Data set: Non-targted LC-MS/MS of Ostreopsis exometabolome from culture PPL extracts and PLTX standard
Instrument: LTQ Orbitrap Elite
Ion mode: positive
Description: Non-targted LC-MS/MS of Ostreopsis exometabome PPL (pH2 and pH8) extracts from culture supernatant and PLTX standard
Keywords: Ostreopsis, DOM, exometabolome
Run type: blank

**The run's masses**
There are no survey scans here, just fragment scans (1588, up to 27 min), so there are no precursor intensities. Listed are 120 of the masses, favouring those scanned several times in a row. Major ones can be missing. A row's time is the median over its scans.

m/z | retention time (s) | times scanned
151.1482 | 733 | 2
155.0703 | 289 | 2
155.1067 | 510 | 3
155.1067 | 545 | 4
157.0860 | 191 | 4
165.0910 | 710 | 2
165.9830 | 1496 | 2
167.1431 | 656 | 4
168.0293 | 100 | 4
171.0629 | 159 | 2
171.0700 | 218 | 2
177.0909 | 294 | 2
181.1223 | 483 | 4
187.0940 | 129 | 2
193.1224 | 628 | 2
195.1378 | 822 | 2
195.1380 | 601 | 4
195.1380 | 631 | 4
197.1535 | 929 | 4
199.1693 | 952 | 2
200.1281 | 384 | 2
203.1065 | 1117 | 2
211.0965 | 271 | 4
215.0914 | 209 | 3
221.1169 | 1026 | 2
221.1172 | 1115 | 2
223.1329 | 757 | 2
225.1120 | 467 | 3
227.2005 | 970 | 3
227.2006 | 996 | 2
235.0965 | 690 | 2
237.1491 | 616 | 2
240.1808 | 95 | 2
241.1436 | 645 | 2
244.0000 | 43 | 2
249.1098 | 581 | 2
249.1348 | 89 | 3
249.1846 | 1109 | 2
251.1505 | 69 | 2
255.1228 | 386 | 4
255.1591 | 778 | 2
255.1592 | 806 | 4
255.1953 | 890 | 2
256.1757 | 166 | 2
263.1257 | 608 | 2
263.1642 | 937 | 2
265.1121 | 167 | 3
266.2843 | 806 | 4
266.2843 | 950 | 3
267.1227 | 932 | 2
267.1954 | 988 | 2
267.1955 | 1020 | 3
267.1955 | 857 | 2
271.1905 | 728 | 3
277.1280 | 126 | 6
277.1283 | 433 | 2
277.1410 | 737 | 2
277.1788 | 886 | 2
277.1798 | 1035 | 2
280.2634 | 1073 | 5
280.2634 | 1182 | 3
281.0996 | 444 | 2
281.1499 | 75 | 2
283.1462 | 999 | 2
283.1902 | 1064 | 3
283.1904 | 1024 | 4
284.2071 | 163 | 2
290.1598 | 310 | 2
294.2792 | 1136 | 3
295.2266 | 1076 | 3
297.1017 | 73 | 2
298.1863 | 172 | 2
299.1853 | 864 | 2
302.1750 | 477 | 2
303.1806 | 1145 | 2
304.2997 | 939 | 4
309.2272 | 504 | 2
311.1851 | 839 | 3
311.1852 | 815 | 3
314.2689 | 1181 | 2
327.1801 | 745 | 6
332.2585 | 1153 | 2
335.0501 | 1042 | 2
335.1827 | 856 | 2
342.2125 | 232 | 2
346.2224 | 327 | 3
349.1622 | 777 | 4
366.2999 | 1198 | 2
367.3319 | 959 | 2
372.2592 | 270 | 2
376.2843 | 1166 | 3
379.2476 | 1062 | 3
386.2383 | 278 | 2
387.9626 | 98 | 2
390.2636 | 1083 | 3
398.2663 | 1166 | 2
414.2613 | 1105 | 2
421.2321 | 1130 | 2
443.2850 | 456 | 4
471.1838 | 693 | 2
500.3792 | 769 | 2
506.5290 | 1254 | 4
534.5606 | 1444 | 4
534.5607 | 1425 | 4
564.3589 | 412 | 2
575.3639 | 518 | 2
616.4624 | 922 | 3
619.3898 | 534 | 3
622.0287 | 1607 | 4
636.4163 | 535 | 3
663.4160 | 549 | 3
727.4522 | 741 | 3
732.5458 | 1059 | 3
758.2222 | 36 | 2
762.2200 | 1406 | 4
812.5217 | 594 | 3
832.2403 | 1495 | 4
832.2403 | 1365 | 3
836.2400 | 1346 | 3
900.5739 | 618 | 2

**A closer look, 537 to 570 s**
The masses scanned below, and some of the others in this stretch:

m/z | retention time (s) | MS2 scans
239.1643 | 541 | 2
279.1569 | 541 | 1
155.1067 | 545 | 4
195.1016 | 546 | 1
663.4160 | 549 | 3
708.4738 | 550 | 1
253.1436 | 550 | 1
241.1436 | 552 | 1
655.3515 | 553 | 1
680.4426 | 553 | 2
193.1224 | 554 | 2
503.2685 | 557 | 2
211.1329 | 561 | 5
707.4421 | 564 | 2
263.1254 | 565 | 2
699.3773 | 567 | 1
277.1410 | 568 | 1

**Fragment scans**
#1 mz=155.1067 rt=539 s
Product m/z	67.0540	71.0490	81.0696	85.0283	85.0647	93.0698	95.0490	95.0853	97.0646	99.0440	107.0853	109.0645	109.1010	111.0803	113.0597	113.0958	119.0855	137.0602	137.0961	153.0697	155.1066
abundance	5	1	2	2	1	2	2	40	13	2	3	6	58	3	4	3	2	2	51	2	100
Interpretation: Likely formula C9H14O2 ([M+H]+, ion C9H15O2+).
Assigned peaks: m/z 155.1066 C9H15O2+ (precursor); m/z 137.0961 C9H13O+ (loss of H2O); m/z 119.0855 C9H11+ (loss of 2 H2O); m/z 113.0958 C7H13O+ (loss of C2H2O); m/z 113.0597 C6H9O2+ (loss of C3H6); m/z 111.0803 C7H11O+ (loss of C2H4O); m/z 109.1010 C8H13+ (loss of CH2O2); m/z 109.0645 C7H9O+ (loss of C2H6O); m/z 107.0853 C8H11+ (loss of CH4O2); m/z 97.0646 C6H9O+ (loss of C3H6O); m/z 95.0853 C7H11+ (loss of C2H4O2); m/z 67.0540 C5H7+ (loss of C4H8O2)

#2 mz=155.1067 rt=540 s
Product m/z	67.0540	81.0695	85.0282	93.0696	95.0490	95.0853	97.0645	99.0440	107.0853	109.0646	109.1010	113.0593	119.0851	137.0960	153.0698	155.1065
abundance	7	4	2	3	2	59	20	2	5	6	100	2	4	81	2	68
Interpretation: Likely formula C9H14O2 ([M+H]+, ion C9H15O2+).
Ranked candidates for C9H14O2 [M+H]+: 43% 2-nonen-4-olide, CCCCCC1C=CC(=O)O1; 5% 2-butan-2-yl-2,3-dihydropyran-6-one, CCC(C)C1CC=CC(=O)O1; 3% 2-butyl-3-methyl-2H-furan-5-one, CCCCC1OC(=O)C=C1C; 49% none of these
Assigned peaks: m/z 155.1065 C9H15O2+ (precursor); m/z 137.0960 C9H13O+ (loss of H2O); m/z 109.1010 C8H13+ (loss of CH2O2); m/z 109.0646 C7H9O+ (loss of C2H6O); m/z 107.0853 C8H11+ (loss of CH4O2); m/z 97.0645 C6H9O+ (loss of C3H6O); m/z 95.0853 C7H11+ (loss of C2H4O2); m/z 67.0540 C5H7+ (loss of C4H8O2)

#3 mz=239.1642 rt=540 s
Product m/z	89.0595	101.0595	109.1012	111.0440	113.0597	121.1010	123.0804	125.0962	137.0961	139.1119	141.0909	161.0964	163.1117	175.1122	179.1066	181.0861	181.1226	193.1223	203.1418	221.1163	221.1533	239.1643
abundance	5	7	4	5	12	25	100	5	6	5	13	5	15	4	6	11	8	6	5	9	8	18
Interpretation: The ion is C14H23O3+.
Assigned peaks: m/z 239.1643 C14H23O3+ (precursor); m/z 221.1533 C14H21O2+ (loss of H2O); m/z 203.1418 C14H19O+ (loss of 2 H2O); m/z 193.1223 C12H17O2+ (loss of C2H6O); m/z 181.1226 C11H17O2+ (loss of C3H6O); m/z 181.0861 C10H13O3+ (loss of C4H10); m/z 179.1066 C11H15O2+ (loss of C3H8O); m/z 175.1122 C12H15O+; m/z 163.1117 C11H15O+ (loss of C3H8O2); m/z 161.0964 C11H13O+; m/z 141.0909 C8H13O2+ (loss of C6H10O); m/z 139.1119 C9H15O+ (loss of C5H8O2); m/z 137.0961 C9H13O+ (loss of C5H10O2); m/z 125.0962 C8H13O+ (loss of C6H10O2); m/z 123.0804 C8H11O+ (loss of C6H12O2); m/z 121.1010 C9H13+ (loss of C5H10O3); m/z 113.0597 C6H9O2+ (loss of C8H14O); m/z 111.0440 C6H7O2+ (loss of C8H16O); m/z 109.1012 C8H13+ (loss of C6H10O3); m/z 101.0595 C5H9O2+ (loss of C9H14O)

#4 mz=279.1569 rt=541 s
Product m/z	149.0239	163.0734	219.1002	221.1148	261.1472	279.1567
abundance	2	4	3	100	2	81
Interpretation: Likely formula C14H24O4 ([M+Na]+, ion C14H24NaO4+).
Assigned peaks: m/z 279.1567 C14H24NaO4+ (precursor); m/z 221.1148 C11H18NaO3+ (loss of C3H6O)

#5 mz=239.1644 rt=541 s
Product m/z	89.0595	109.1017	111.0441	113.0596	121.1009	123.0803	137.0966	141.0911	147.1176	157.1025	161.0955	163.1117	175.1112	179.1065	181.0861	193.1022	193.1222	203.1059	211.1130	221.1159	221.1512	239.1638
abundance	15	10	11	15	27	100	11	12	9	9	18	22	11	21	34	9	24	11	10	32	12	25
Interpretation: Likely formula C14H22O3 ([M+H]+, ion C14H23O3+).
Assigned peaks: m/z 239.1638 C14H23O3+ (precursor); m/z 193.1222 C12H17O2+ (loss of C2H6O); m/z 181.0861 C10H13O3+ (loss of C4H10); m/z 179.1065 C11H15O2+ (loss of C3H8O); m/z 175.1112 C12H15O+; m/z 163.1117 C11H15O+ (loss of C3H8O2); m/z 161.0955 C11H13O+; m/z 141.0911 C8H13O2+ (loss of C6H10O); m/z 137.0966 C9H13O+ (loss of C5H10O2); m/z 123.0803 C8H11O+ (loss of C6H12O2); m/z 121.1009 C9H13+ (loss of C5H10O3); m/z 113.0596 C6H9O2+ (loss of C8H14O); m/z 111.0441 C6H7O2+ (loss of C8H16O); m/z 109.1017 C8H13+ (loss of C6H10O3)

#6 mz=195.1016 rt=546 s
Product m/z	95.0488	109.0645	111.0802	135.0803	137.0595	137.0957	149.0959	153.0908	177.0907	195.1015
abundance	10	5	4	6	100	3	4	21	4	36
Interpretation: The ion is C11H15O3+.
Assigned peaks: m/z 195.1015 C11H15O3+ (precursor); m/z 153.0908 C9H13O2+ (loss of C2H2O); m/z 149.0959 C10H13O+ (loss of CH2O2); m/z 137.0595 C8H9O2+ (loss of C3H6O); m/z 135.0803 C9H11O+ (loss of C2H4O2); m/z 109.0645 C7H9O+ (loss of C4H6O2); m/z 95.0488 C6H7O+ (loss of C5H8O2)

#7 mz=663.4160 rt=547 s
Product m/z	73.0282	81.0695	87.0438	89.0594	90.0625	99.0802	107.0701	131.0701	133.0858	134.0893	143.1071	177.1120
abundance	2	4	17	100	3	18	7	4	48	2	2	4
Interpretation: Best ion formula, uncertain: C30H63O15+. Class: Organooxygen compounds.
Assigned peaks: m/z 133.0858 C6H13O3+; m/z 107.0701 C4H11O3+; m/z 99.0802 C6H11O+; m/z 89.0594 C4H9O2+; m/z 87.0438 C4H7O2+; m/z 81.0695 C6H9+

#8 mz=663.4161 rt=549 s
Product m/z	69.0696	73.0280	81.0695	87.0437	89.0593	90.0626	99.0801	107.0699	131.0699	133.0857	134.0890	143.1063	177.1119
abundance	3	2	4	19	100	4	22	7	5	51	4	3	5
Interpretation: Best ion formula, uncertain: C30H63O15+. Class: Organooxygen compounds.
Assigned peaks: m/z 177.1119 C8H17O4+; m/z 133.0857 C6H13O3+; m/z 131.0699 C6H11O3+; m/z 107.0699 C4H11O3+; m/z 99.0801 C6H11O+; m/z 89.0593 C4H9O2+; m/z 87.0437 C4H7O2+; m/z 81.0695 C6H9+

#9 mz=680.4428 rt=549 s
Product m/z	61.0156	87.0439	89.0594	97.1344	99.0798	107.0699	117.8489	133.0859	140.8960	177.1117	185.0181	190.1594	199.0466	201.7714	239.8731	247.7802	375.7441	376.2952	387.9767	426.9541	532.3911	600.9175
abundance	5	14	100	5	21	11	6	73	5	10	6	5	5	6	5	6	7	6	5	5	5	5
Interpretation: [M+NH4]+ of C30H62O15; a weak lead is OCCOCCOCCOCCOCCOCCOCCCCOCCOCCOCCOCCOCCOCCOCCO or something close to it. Class: Organooxygen compounds. This scan alone may not settle the call.
Assigned peaks: m/z 190.1594 C13H20N+; m/z 177.1117 C8H17O4+; m/z 133.0859 C6H13O3+; m/z 107.0699 C4H11O3+; m/z 99.0798 C6H11O+; m/z 89.0594 C4H9O2+; m/z 87.0439 C4H7O2+

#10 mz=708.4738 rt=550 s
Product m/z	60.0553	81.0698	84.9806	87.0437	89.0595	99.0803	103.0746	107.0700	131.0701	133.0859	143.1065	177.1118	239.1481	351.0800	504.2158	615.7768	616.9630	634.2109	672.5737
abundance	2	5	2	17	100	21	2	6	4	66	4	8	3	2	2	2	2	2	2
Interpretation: Likely formula C32H66O15 ([M+NH4]+, ion C32H70NO15+). Class: Organooxygen compounds.
Assigned peaks: m/z 177.1118 C8H17O4+; m/z 133.0859 C6H13O3+; m/z 131.0701 C6H11O3+; m/z 107.0700 C4H11O3+; m/z 99.0803 C6H11O+; m/z 89.0595 C4H9O2+; m/z 87.0437 C4H7O2+; m/z 81.0698 C6H9+

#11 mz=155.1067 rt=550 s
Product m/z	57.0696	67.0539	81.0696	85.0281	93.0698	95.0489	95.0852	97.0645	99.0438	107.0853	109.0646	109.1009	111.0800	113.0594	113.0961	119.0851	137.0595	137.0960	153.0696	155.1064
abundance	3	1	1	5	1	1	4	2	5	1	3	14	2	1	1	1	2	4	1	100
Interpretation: Likely formula C9H14O2 ([M+H]+, ion C9H15O2+).
Ranked candidates for C9H14O2 [M+H]+: 21% CC1=C(O)C(=O)CC(C)(C)C1; 13% CC1=CC(=O)OC1C(C)(C)C (in silico); 5% Levodione, CC1CC(=O)CC(C)(C)C1=O; 4% 2-nonen-4-olide, CCCCCC1C=CC(=O)O1; 4% 2,5,5-trimethylcyclohexane-1,3-dione, CC1C(=O)CC(C)(C)CC1=O; 53% none of these
Assigned peaks: m/z 155.1064 C9H15O2+ (precursor); m/z 137.0960 C9H13O+ (loss of H2O); m/z 113.0961 C7H13O+ (loss of C2H2O); m/z 113.0594 C6H9O2+ (loss of C3H6); m/z 111.0800 C7H11O+ (loss of C2H4O); m/z 109.1009 C8H13+ (loss of CH2O2); m/z 109.0646 C7H9O+ (loss of C2H6O); m/z 107.0853 C8H11+ (loss of CH4O2); m/z 99.0438 C5H7O2+ (loss of C4H8); m/z 97.0645 C6H9O+ (loss of C3H6O); m/z 95.0852 C7H11+ (loss of C2H4O2); m/z 95.0489 C6H7O+ (loss of C3H8O); m/z 93.0698 C7H9+ (loss of C2H6O2); m/z 85.0281 C4H5O2+ (loss of C5H10); m/z 81.0696 C6H9+ (loss of C3H6O2); m/z 67.0539 C5H7+ (loss of C4H8O2); m/z 57.0696 C4H9+ (loss of C5H6O2)

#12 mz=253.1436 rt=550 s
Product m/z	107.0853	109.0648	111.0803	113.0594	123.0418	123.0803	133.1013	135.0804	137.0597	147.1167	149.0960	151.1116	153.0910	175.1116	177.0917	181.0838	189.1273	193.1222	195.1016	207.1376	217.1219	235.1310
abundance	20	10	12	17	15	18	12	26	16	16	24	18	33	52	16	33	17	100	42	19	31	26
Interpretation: The ion is C14H21O4+.
Assigned peaks: m/z 217.1219 C14H17O2+ (loss of 2 H2O); m/z 207.1376 C13H19O2+ (loss of CH2O2); m/z 195.1016 C11H15O3+ (loss of C3H6O); m/z 193.1222 C12H17O2+ (loss of C2H4O2); m/z 189.1273 C13H17O+ (loss of CH2O2 + H2O); m/z 175.1116 C12H15O+ (loss of C2H6O3); m/z 153.0910 C9H13O2+ (loss of C5H8O2); m/z 151.1116 C10H15O+ (loss of C4H6O3); m/z 149.0960 C10H13O+ (loss of C4H8O3); m/z 147.1167 C11H15+ (loss of C3H6O4); m/z 137.0597 C8H9O2+ (loss of C6H12O2); m/z 135.0804 C9H11O+ (loss of C5H10O3); m/z 133.1013 C10H13+ (loss of C4H8O4); m/z 123.0803 C8H11O+ (loss of C6H10O3); m/z 113.0594 C6H9O2+ (loss of C8H12O2); m/z 111.0803 C7H11O+ (loss of C7H10O3); m/z 109.0648 C7H9O+ (loss of C7H12O3); m/z 107.0853 C8H11+ (loss of C6H10O4)

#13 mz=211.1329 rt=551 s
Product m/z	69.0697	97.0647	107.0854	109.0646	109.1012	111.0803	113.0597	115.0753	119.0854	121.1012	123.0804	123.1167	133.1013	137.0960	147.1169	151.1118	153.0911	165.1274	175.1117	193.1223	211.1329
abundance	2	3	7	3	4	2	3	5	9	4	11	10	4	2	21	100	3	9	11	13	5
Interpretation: Likely formula C12H18O3 ([M+H]+, ion C12H19O3+).
Ranked candidates for C12H18O3 [M+H]+: 18% Jasmonic acid, CCC=CCC1C(=O)CCC1CC(=O)O; 9% CCCc1oc(CCC(=O)O)c(C)c1C (in silico); 73% none of these
Assigned peaks: m/z 211.1329 C12H19O3+ (precursor); m/z 193.1223 C12H17O2+ (loss of H2O); m/z 175.1117 C12H15O+ (loss of 2 H2O); m/z 165.1274 C11H17O+ (loss of CH2O2); m/z 151.1118 C10H15O+ (loss of C2H4O2); m/z 147.1169 C11H15+ (loss of CH2O2 + H2O); m/z 123.1167 C9H15+ (loss of C3H4O3); m/z 123.0804 C8H11O+ (loss of C4H8O2); m/z 119.0854 C9H11+ (loss of C3H8O3); m/z 115.0753 C6H11O2+ (loss of C6H8O); m/z 109.1012 C8H13+ (loss of C4H6O3); m/z 107.0854 C8H11+ (loss of C4H8O3)

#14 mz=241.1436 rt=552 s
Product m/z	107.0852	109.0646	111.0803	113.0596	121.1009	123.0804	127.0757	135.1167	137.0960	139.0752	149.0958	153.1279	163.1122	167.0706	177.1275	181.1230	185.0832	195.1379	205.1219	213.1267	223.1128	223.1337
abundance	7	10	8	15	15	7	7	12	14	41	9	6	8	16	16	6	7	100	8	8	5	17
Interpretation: Likely formula C13H20O4 ([M+H]+, ion C13H21O4+).
Assigned peaks: m/z 205.1219 C13H17O2+ (loss of 2 H2O); m/z 195.1379 C12H19O2+ (loss of CH2O2); m/z 177.1275 C12H17O+ (loss of CH2O2 + H2O); m/z 167.0706 C9H11O3+ (loss of C4H10O); m/z 163.1122 C11H15O+ (loss of C2H6O3); m/z 153.1279 C10H17O+ (loss of C3H4O3); m/z 149.0958 C10H13O+ (loss of C3H8O3); m/z 139.0752 C8H11O2+ (loss of C5H10O2); m/z 137.0960 C9H13O+ (loss of C4H8O3); m/z 135.1167 C10H15+ (loss of C3H6O4); m/z 127.0757 C7H11O2+ (loss of C6H10O2); m/z 123.0804 C8H11O+ (loss of C5H10O3); m/z 121.1009 C9H13+ (loss of C4H8O4); m/z 113.0596 C6H9O2+ (loss of C7H12O2); m/z 111.0803 C7H11O+ (loss of C6H10O3); m/z 109.0646 C7H9O+ (loss of C6H12O3); m/z 107.0852 C8H11+ (loss of C5H10O4)

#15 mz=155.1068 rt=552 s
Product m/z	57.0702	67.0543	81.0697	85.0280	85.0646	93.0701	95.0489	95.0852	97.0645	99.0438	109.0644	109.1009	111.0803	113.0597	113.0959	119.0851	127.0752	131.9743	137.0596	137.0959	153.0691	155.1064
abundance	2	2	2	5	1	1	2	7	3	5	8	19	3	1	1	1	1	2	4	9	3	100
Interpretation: Likely formula C9H14O2 ([M+H]+, ion C9H15O2+).
Assigned peaks: m/z 155.1064 C9H15O2+ (precursor); m/z 137.0959 C9H13O+ (loss of H2O); m/z 127.0752 C7H11O2+ (loss of C2H4); m/z 119.0851 C9H11+ (loss of 2 H2O); m/z 113.0959 C7H13O+ (loss of C2H2O); m/z 113.0597 C6H9O2+ (loss of C3H6); m/z 111.0803 C7H11O+ (loss of C2H4O); m/z 109.1009 C8H13+ (loss of CH2O2); m/z 109.0644 C7H9O+ (loss of C2H6O); m/z 99.0438 C5H7O2+ (loss of C4H8); m/z 97.0645 C6H9O+ (loss of C3H6O); m/z 95.0852 C7H11+ (loss of C2H4O2); m/z 95.0489 C6H7O+ (loss of C3H8O); m/z 93.0701 C7H9+ (loss of C2H6O2); m/z 85.0646 C5H9O+ (loss of C4H6O); m/z 85.0280 C4H5O2+ (loss of C5H10); m/z 81.0697 C6H9+ (loss of C3H6O2); m/z 67.0543 C5H7+ (loss of C4H8O2); m/z 57.0702 C4H9+ (loss of C5H6O2)

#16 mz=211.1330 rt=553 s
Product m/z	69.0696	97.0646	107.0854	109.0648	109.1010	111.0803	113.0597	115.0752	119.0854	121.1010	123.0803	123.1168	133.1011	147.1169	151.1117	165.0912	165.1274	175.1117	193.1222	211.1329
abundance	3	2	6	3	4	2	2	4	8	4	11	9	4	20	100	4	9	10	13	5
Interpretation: Likely formula C12H18O3 ([M+H]+, ion C12H19O3+).
Ranked candidates for C12H18O3 [M+H]+: 18% Jasmonic acid, CCC=CCC1C(=O)CCC1CC(=O)O; 9% CCCc1oc(CCC(=O)O)c(C)c1C (in silico); 73% none of these
Assigned peaks: m/z 211.1329 C12H19O3+ (precursor); m/z 193.1222 C12H17O2+ (loss of H2O); m/z 175.1117 C12H15O+ (loss of 2 H2O); m/z 165.1274 C11H17O+ (loss of CH2O2); m/z 151.1117 C10H15O+ (loss of C2H4O2); m/z 147.1169 C11H15+ (loss of CH2O2 + H2O); m/z 123.1168 C9H15+ (loss of C3H4O3); m/z 123.0803 C8H11O+ (loss of C4H8O2); m/z 121.1010 C9H13+ (loss of C3H6O3); m/z 119.0854 C9H11+ (loss of C3H8O3); m/z 115.0752 C6H11O2+ (loss of C6H8O); m/z 107.0854 C8H11+ (loss of C4H8O3)

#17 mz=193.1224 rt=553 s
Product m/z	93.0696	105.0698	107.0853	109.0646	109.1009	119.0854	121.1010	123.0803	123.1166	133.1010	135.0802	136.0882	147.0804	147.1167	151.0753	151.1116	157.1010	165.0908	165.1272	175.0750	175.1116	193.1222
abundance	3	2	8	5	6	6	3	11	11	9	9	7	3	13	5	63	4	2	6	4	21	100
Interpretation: The ion is C12H17O2+.
Assigned peaks: m/z 193.1222 C12H17O2+ (precursor); m/z 175.1116 C12H15O+ (loss of H2O); m/z 165.1272 C11H17O+ (loss of CO); m/z 157.1010 C12H13+ (loss of 2 H2O); m/z 151.1116 C10H15O+ (loss of C2H2O); m/z 151.0753 C9H11O2+ (loss of C3H6); m/z 147.1167 C11H15+ (loss of CH2O2); m/z 147.0804 C10H11O+ (loss of C2H6O); m/z 136.0882 C9H12O+•; m/z 135.0802 C9H11O+ (loss of C3H6O); m/z 133.1010 C10H13+ (loss of C2H4O2); m/z 123.1166 C9H15+ (loss of C3H2O2); m/z 123.0803 C8H11O+ (loss of C4H6O); m/z 121.1010 C9H13+ (loss of C3H4O2); m/z 119.0854 C9H11+ (loss of C3H6O2); m/z 109.1009 C8H13+ (loss of C4H4O2); m/z 109.0646 C7H9O+ (loss of C5H8O); m/z 107.0853 C8H11+ (loss of C4H6O2); m/z 93.0696 C7H9+ (loss of C5H8O2)

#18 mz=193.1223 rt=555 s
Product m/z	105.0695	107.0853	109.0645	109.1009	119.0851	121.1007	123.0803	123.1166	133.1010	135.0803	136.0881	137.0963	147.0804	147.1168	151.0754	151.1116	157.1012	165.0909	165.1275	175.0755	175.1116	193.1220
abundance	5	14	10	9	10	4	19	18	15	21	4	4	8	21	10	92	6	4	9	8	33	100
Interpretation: The ion is C12H17O2+.
Assigned peaks: m/z 193.1220 C12H17O2+ (precursor); m/z 175.1116 C12H15O+ (loss of H2O); m/z 165.1275 C11H17O+ (loss of CO); m/z 165.0909 C10H13O2+ (loss of C2H4); m/z 157.1012 C12H13+ (loss of 2 H2O); m/z 151.1116 C10H15O+ (loss of C2H2O); m/z 151.0754 C9H11O2+ (loss of C3H6); m/z 147.1168 C11H15+ (loss of CH2O2); m/z 147.0804 C10H11O+ (loss of C2H6O); m/z 137.0963 C9H13O+ (loss of C3H4O); m/z 135.0803 C9H11O+ (loss of C3H6O); m/z 133.1010 C10H13+ (loss of C2H4O2); m/z 123.1166 C9H15+ (loss of C3H2O2); m/z 123.0803 C8H11O+ (loss of C4H6O); m/z 121.1007 C9H13+ (loss of C3H4O2); m/z 119.0851 C9H11+ (loss of C3H6O2); m/z 109.1009 C8H13+ (loss of C4H4O2); m/z 109.0645 C7H9O+ (loss of C5H8O); m/z 107.0853 C8H11+ (loss of C4H6O2); m/z 105.0695 C8H9+ (loss of C4H8O2)

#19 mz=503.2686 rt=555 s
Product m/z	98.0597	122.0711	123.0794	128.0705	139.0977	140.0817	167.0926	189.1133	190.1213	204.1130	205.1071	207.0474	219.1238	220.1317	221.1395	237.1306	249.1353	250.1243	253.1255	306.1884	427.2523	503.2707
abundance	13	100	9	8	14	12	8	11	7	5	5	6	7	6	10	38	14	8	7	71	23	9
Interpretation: By mass alone: 140.0817 C6H10N3O+, 139.0977 C6H11N4+, 128.0705 C6H10NO2+, 122.0711 C6H8N3+, 98.0597 C5H8NO+. Candidate ion formulas, none certain: C26H39N4O4S+, score 0.13. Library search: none.

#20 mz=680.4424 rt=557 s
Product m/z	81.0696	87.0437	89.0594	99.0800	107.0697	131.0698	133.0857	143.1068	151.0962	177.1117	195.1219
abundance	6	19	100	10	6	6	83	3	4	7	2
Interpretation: Likely formula C30H62O15 ([M+NH4]+, ion C30H66NO15+). Class: Organooxygen compounds.
Ranked candidates for C30H62O15 [M+NH4]+: 43% CCOCCOCCOCCOCCOCCOCCOCCOCCOCCOCCOCCOCCOCCOCCO; 17% OCCOCCOCCOCCOCCOCCOCCCCOCCOCCOCCOCCOCCOCCOCCO; 40% none of these
Assigned peaks: m/z 177.1117 C8H17O4+; m/z 151.0962 C6H15O4+; m/z 133.0857 C6H13O3+; m/z 131.0698 C6H11O3+; m/z 107.0697 C4H11O3+; m/z 99.0800 C6H11O+; m/z 89.0594 C4H9O2+; m/z 87.0437 C4H7O2+; m/z 81.0696 C6H9+

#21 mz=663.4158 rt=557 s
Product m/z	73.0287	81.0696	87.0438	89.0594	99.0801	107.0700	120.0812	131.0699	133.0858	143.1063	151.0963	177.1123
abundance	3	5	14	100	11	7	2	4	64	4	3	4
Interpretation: Elutes with scan 9, and the two masses fit one molecule, C30H62O15, as [M+NH4]+ there and [M+H]+ here. So this ion is probably C30H63O15+.
Assigned peaks: m/z 177.1123 C8H17O4+; m/z 143.1063 C8H15O2+; m/z 133.0858 C6H13O3+; m/z 131.0699 C6H11O3+; m/z 107.0700 C4H11O3+; m/z 99.0801 C6H11O+; m/z 89.0594 C4H9O2+; m/z 87.0438 C4H7O2+; m/z 81.0696 C6H9+

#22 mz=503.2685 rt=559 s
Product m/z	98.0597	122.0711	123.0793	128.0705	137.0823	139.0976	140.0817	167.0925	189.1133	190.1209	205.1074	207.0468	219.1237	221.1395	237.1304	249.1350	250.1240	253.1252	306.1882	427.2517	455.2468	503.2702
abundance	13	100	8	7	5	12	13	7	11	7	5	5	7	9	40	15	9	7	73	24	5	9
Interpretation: By mass alone: 167.0925 C7H11N4O+, 140.0817 C6H10N3O+, 139.0976 C6H11N4+, 128.0705 C6H10NO2+, 122.0711 C6H8N3+, 98.0597 C5H8NO+. Candidate ion formulas, none certain: C26H39N4O4S+, score 0.13. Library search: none.

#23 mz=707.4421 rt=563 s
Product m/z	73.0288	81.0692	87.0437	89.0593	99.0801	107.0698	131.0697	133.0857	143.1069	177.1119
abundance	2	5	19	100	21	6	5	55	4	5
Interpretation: Best ion formula, uncertain: C32H67O16+.
Ranked candidates for C32H66O16 [M+H]+: 15% CCC(CO)(COCCOCCOCCOCCOCCOCCO)COCCOCCOCCOCCOCCOCCOCCO (in silico); 85% none of these
Assigned peaks: m/z 177.1119 C8H17O4+; m/z 133.0857 C6H13O3+; m/z 131.0697 C6H11O3+; m/z 107.0698 C4H11O3+; m/z 99.0801 C6H11O+; m/z 89.0593 C4H9O2+; m/z 87.0437 C4H7O2+; m/z 81.0692 C6H9+

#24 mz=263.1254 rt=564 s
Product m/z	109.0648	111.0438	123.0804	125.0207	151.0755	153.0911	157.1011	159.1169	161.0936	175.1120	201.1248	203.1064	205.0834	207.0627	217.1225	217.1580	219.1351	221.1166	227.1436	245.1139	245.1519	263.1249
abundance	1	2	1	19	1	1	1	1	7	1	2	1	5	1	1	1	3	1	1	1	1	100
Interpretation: Likely formula C13H20O4 ([M+Na]+, ion C13H20NaO4+).
Assigned peaks: m/z 263.1249 C13H20NaO4+ (precursor); m/z 245.1139 C13H18NaO3+ (loss of H2O); m/z 219.1351 C12H20NaO2+ (loss of CO2); m/z 207.0627 C9H12NaO4+ (loss of C4H8); m/z 205.0834 C10H14NaO3+ (loss of C3H6O); m/z 203.1064 C13H15O2+; m/z 201.1248 C12H18NaO+ (loss of CH2O3); m/z 175.1120 C12H15O+; m/z 161.0936 C9H14NaO+ (loss of C4H6O3); m/z 153.0911 C9H13O2+ (loss of C4H7NaO2); m/z 151.0755 C9H11O2+ (loss of C4H9NaO2); m/z 125.0207 C4H6NaO3+ (loss of C9H14O); m/z 111.0438 C6H7O2+ (loss of C7H13NaO2); m/z 109.0648 C7H9O+ (loss of C6H11NaO3)

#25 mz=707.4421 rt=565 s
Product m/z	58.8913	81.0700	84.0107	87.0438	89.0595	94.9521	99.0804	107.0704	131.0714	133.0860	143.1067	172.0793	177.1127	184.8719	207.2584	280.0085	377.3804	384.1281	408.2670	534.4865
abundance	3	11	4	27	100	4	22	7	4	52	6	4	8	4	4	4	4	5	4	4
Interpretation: Best ion formula, uncertain: C32H67O16+.
Ranked candidates for C32H66O16 [M+H]+: 15% CCC(CO)(COCCOCCOCCOCCOCCOCCO)COCCOCCOCCOCCOCCOCCOCCO (in silico); 85% none of these
Assigned peaks: m/z 177.1127 C8H17O4+; m/z 143.1067 C8H15O2+; m/z 133.0860 C6H13O3+; m/z 107.0704 C4H11O3+; m/z 99.0804 C6H11O+; m/z 89.0595 C4H9O2+; m/z 87.0438 C4H7O2+; m/z 81.0700 C6H9+

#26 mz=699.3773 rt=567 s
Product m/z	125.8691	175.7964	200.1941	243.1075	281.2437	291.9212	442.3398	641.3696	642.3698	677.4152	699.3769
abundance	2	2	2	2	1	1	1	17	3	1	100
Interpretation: Likely formula C30H60O16 ([M+Na]+, ion C30H60NaO16+). This ion alone may not settle the call.
Assigned peaks: m/z 699.3769 C30H60NaO16+ (precursor); m/z 641.3696 C28H58NaO14+ (loss of C2H2O2); m/z 281.2437 C16H34NaO2+; m/z 243.1075 C8H19O8+

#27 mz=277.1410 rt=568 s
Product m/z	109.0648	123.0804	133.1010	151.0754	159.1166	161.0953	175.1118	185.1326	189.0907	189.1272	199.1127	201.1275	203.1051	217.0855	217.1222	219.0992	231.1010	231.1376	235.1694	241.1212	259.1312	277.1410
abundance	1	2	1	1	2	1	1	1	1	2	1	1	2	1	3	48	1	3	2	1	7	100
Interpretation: Best ion formula, uncertain: C14H22NaO4+. This ion alone may not settle the call.
Assigned peaks: m/z 277.1410 C14H22NaO4+ (precursor); m/z 219.0992 C11H16NaO3+ (loss of C3H6O); m/z 217.1222 C14H17O2+; m/z 123.0804 C8H11O+ (loss of C6H11NaO3)

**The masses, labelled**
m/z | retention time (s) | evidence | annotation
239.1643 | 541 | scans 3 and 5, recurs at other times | probably C14H22O3 [M+H]+ (perhaps background, or a peak's tail)
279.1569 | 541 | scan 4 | probably C14H24O4 [M+Na]+
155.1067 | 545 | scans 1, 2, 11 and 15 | probably C9H14O2 [M+H]+
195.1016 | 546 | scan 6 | C11H15O3+
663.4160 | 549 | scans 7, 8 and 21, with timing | probably [M+H]+ of the molecule that gives 680.4426 (C30H62O15), usually a lab contaminant
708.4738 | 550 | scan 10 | probably C32H66O15 [M+NH4]+
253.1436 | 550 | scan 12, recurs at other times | C14H21O4+ (perhaps background, or a peak's tail)
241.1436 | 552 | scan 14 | probably C13H20O4 [M+H]+
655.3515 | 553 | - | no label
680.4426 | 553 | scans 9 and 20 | tentatively OCCOCCOCCOCCOCCOCCOCCCCOCCOCCOCCOCCOCCOCCOCCO or an isomer, C30H62O15 [M+NH4]+, usually a lab contaminant
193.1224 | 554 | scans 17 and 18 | C12H17O2+
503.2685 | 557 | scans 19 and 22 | no label
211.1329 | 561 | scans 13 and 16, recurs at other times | probably C12H18O3 [M+H]+ (perhaps background, or a peak's tail)
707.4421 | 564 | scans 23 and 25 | tentatively C32H67O16+, in a PEG-type series, so probably a contaminant
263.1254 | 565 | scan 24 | probably C13H20O4 [M+Na]+
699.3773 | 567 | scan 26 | probably C30H60O16 [M+Na]+
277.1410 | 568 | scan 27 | tentatively C14H22NaO4+

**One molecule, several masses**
- At 553 s, 2 masses probably come from one molecule, tentatively OCCOCCOCCOCCOCCOCCOCCCCOCCOCCOCCOCCOCCOCCOCCO or an isomer (C30H62O15), usually a lab contaminant: 680.4426 [M+NH4]+ and 663.4160 [M+H]+.